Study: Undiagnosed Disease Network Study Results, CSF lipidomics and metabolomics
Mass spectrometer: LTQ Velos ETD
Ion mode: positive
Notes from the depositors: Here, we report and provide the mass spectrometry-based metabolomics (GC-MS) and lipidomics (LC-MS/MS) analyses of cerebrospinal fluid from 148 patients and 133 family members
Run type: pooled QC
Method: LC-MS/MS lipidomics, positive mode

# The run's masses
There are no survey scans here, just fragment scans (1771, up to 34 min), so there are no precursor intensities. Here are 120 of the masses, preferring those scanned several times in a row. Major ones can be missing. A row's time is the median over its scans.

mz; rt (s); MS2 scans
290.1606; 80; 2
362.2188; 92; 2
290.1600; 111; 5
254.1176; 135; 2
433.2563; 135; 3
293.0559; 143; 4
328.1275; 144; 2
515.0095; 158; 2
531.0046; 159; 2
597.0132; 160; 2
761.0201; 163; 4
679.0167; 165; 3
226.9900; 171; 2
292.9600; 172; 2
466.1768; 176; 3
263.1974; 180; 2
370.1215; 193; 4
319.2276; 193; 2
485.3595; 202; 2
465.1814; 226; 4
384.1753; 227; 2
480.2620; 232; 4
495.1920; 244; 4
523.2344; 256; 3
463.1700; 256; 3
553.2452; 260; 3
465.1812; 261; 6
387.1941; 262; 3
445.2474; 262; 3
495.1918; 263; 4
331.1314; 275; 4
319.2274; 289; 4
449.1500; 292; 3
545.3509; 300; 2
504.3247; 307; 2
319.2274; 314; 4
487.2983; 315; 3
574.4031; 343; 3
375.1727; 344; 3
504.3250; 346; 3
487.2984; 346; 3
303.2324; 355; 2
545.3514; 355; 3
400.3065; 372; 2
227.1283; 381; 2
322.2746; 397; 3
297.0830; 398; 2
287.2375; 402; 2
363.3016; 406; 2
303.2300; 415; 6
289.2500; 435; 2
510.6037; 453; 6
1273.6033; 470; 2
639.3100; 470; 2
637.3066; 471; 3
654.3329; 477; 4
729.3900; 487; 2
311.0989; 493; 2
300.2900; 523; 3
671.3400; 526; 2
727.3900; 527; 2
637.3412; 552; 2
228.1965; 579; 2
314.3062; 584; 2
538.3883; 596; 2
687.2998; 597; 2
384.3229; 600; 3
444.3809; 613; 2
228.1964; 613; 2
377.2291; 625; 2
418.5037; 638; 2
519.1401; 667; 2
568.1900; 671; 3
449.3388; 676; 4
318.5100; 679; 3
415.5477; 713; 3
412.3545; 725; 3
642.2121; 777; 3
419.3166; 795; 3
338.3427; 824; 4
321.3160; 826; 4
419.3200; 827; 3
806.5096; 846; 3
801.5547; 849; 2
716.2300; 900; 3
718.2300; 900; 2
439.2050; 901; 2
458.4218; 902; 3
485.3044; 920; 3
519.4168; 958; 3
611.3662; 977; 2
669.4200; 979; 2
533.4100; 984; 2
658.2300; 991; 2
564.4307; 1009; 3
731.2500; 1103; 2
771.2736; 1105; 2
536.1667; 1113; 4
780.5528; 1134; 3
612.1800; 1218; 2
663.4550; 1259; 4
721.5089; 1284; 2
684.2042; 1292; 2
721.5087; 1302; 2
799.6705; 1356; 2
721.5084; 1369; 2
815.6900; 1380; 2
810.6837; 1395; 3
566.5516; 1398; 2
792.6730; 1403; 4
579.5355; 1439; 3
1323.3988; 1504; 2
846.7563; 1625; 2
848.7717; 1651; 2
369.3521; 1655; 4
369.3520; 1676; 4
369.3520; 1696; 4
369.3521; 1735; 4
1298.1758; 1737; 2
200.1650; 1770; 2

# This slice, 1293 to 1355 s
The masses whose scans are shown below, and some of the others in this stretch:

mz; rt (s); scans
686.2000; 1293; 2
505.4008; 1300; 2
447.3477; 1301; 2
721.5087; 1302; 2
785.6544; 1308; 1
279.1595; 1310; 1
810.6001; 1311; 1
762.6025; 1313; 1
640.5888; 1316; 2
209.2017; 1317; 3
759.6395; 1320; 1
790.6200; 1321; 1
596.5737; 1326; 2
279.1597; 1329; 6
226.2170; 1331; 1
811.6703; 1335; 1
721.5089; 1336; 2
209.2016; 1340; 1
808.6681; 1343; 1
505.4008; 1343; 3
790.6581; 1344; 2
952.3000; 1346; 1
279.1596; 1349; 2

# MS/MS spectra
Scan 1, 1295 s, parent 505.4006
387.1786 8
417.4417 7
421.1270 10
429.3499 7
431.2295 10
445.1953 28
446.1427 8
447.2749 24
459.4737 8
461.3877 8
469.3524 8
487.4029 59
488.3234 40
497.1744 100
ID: Tentative composition C30H53N2O4+. This scan alone may not settle the call.

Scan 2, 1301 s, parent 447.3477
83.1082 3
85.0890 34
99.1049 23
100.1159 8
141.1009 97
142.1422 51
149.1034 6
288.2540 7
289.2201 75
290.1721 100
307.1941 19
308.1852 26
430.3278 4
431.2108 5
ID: Tentative composition C28H47O4+. This scan alone may not settle the call. Much of the strong signal is not assigned to this ion.

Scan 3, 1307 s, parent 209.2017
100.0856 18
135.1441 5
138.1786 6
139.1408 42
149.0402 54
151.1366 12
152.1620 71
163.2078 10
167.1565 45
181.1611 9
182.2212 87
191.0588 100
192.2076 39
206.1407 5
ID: Ion formula C13H25N2+; adduct and structure open. This scan alone may not settle the call.

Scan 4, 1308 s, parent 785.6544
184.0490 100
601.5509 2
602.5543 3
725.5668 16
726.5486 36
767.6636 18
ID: Tentative composition C45H90N2O6P+.

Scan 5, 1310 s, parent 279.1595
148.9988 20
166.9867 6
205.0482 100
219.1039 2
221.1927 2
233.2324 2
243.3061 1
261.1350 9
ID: Ion formula C16H23O4+; adduct and structure open. This scan alone may not settle the call. Much of the strong signal is not assigned to this ion.

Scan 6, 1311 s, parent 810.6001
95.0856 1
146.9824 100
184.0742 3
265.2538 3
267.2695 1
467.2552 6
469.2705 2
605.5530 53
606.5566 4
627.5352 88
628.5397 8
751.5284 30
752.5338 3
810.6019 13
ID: Ion formula C44H86NNaO8P+; adduct and structure open. This scan alone may not settle the call. Confidence 0.92.
Peaks:
- 146.9824: C2H5NaO4P+
- 467.2552: C23H41NaO6P+
- 605.5530: C39H73O4+
- 751.5284: C41H77NaO8P+ (C3H9N lost)
- 810.6019: C44H86NNaO8P+ (precursor)

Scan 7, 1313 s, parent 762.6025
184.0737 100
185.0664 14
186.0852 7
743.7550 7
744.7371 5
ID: phosphatidylcholine; PC 34:0; C42H84NO8P; [M+H]+. Sum composition; the individual chains are not resolved.
Peaks:
- 184.0737: C5H15NO4P+

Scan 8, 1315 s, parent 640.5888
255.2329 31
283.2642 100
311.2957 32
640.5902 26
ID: Tentative composition C39H78NO5+.
Peaks:
- 255.2329: C16H31O2+
- 283.2642: C18H35O2+
- 311.2957: C20H39O2+
- 640.5902: C39H78NO5+ (precursor)

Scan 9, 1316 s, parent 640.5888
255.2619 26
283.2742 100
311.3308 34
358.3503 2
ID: Tentative composition C39H78NO5+. Much of the strong signal is not assigned to this ion.

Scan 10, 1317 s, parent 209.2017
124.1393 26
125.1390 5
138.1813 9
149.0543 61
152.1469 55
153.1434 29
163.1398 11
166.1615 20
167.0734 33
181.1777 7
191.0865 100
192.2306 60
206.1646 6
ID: Ion formula C13H25N2+; adduct and structure open. This scan alone may not settle the call.

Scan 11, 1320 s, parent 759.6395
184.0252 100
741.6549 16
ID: Tentative composition C43H88N2O6P+.

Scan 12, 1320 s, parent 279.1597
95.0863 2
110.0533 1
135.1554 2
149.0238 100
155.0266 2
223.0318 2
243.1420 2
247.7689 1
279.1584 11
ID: Tentatively Dibutyl phthalate, CCCCOC(=O)c1ccccc1C(=O)OCCCC or a related isomer (C16H22O4, [M+H]+). Confidence 0.52. Class: Benzene and substituted derivatives.
Peaks:
- 149.0238: C8H5O3+ (C8H18O lost)
- 279.1584: C16H23O4+ (precursor)

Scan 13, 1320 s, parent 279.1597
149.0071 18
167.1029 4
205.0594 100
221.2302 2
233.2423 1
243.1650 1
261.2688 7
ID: Ion formula C16H23O4+; adduct and structure open. This scan alone may not settle the call. Much of the strong signal is not assigned to this ion.

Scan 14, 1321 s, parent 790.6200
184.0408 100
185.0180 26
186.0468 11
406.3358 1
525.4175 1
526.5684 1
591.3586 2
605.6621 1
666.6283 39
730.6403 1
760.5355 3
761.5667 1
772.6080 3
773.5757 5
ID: Tentative composition C47H84NO8+.
Peaks:
- 184.0408: C11H6NO2+

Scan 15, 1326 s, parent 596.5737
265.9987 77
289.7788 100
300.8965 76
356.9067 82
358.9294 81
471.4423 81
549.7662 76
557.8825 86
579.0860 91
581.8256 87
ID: Reads as inorganic or metal-containing ion. Confidence 0.65.

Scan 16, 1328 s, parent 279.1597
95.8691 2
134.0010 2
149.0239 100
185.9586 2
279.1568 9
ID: Likely formula C16H22O4 ([M+H]+, ion C16H23O4+). Confidence 0.78. Class: Benzene and substituted derivatives.
Structure candidates for C16H22O4 [M+H]+, most likely first:
- 30% Dibutyl phthalate, CCCCOC(=O)c1ccccc1C(=O)OCCCC
- 7% Diisobutyl phthalate, CC(C)COC(=O)c1ccccc1C(=O)OCC(C)C
- 7% Octyl hydrogen phthalate, CCCCCCCCOC(=O)c1ccccc1C(=O)O
- 56% something else
Peaks:
- 149.0239: C8H5O3+ (C8H18O lost)
- 279.1568: C16H23O4+ (precursor)

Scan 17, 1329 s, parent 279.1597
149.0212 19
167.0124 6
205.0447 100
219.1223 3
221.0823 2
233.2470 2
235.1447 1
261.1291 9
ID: Ion formula C16H23O4+; adduct and structure open. This scan alone may not settle the call. Much of the strong signal is not assigned to this ion.

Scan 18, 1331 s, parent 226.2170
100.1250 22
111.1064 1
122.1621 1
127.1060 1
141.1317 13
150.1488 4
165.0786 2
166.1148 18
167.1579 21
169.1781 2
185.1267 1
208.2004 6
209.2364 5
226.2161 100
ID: Tentative composition C14H28NO+. This scan alone may not settle the call.

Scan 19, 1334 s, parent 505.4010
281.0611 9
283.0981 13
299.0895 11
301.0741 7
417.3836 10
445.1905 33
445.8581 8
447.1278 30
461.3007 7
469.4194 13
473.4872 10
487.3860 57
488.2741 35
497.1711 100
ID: Tentative composition C30H53N2O4+. This scan alone may not settle the call.

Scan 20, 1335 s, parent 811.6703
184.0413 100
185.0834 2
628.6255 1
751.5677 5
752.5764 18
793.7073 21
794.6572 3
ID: Tentative composition C47H92N2O6P+. This scan alone may not settle the call.

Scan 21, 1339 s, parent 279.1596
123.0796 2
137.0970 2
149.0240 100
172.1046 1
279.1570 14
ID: Likely formula C16H22O4 ([M+H]+, ion C16H23O4+). Confidence 0.89. Class: Benzene and substituted derivatives.
Peaks:
- 149.0240: C8H5O3+ (C8H18O lost)
- 279.1570: C16H23O4+ (precursor)

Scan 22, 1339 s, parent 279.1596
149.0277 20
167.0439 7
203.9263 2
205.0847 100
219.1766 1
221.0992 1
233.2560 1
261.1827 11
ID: Tentatively Dibutyl phthalate, CCCCOC(=O)c1ccccc1C(=O)OCCCC or a related isomer (C16H22O4, [M+H]+).

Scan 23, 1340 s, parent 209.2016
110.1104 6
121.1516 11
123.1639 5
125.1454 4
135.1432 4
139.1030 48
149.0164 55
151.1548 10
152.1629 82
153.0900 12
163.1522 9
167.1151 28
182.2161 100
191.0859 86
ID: Ion formula C13H25N2+; adduct and structure open. This scan alone may not settle the call.

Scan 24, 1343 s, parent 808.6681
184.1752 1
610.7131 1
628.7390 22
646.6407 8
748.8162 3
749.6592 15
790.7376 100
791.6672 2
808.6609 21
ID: Tentative composition C48H90NO8+. This scan alone may not settle the call. Much of the strong signal is not assigned to this ion.

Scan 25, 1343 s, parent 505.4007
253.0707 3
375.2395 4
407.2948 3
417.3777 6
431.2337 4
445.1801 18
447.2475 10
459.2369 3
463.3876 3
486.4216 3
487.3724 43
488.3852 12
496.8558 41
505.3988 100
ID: Tentative composition C30H53N2O4+. This scan alone may not settle the call.

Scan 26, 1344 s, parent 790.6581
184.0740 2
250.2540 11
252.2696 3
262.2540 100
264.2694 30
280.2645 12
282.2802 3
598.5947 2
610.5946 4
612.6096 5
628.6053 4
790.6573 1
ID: Tentatively the lipid HexCer 42:3;O2 (C48H89NO8, [M+H-H2O]+). Confidence 0.57.
Peaks:
- 250.2540: C17H32N+
- 262.2540: C18H32N+
- 264.2694: C18H34N+
- 280.2645: C18H34NO+
- 612.6096: C42H78NO+ (C6H10O6 lost)
- 790.6573: C48H88NO7+ (precursor)

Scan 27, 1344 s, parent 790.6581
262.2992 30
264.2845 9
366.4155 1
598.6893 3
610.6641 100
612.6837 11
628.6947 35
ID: Tentative composition C48H88NO7+. This scan alone may not settle the call.

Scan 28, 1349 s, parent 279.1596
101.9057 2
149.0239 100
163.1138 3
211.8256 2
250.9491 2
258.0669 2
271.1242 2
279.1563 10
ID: Likely formula C16H22O4 ([M+H]+, ion C16H23O4+). Confidence 0.88.
Peaks:
- 149.0239: C8H5O3+ (C8H18O lost)

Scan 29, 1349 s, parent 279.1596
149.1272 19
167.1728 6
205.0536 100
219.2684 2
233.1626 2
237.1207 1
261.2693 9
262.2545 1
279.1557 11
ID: Ion formula C16H23O4+; adduct and structure open. This scan alone may not settle the call. Much of the strong signal is not assigned to this ion.

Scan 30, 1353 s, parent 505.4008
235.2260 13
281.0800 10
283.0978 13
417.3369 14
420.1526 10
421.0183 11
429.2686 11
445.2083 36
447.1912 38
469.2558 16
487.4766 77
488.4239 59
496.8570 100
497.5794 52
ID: Tentative composition C30H53N2O4+. This scan alone may not settle the call.

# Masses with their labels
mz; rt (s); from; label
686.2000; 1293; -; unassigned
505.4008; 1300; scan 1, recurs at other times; tentatively C30H53N2O4+ (perhaps background, or a peak's tail)
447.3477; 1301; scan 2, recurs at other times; tentatively C28H47O4+ (the spectrum may be mixed) (perhaps background, or a peak's tail)
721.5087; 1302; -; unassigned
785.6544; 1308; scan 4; tentatively C45H90N2O6P+
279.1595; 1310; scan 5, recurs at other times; probably C16H23O4+ (the spectrum may be mixed) (perhaps background, or a peak's tail)
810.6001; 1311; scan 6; probably C44H86NNaO8P+
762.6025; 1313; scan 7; PC 34:0, C42H84NO8P [M+H]+
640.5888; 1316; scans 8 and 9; tentatively C39H78NO5+
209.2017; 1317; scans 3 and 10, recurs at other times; probably C13H25N2+ (perhaps background, or a peak's tail)
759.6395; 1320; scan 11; tentatively C43H88N2O6P+
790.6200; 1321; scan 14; tentatively C47H84NO8+
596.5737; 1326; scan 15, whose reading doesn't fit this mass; unassigned
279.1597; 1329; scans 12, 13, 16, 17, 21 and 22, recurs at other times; tentatively Dibutyl phthalate or an isomer, C16H22O4 [M+H]+, usually a lab contaminant (perhaps background, or a peak's tail)
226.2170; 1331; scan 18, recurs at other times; tentatively C14H28NO+ (perhaps background, or a peak's tail)
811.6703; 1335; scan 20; tentatively C47H92N2O6P+
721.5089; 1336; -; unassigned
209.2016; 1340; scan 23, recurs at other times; probably C13H25N2+ (perhaps background, or a peak's tail)
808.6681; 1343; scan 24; tentatively C48H90NO8+ (the spectrum may be mixed)
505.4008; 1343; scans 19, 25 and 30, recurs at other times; tentatively C30H53N2O4+ (perhaps background, or a peak's tail)
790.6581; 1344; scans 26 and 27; tentatively HexCer 42:3;O2, C48H89NO8 [M+H-H2O]+
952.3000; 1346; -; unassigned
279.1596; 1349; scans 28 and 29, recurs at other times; probably C16H22O4 [M+H]+ (perhaps background, or a peak's tail)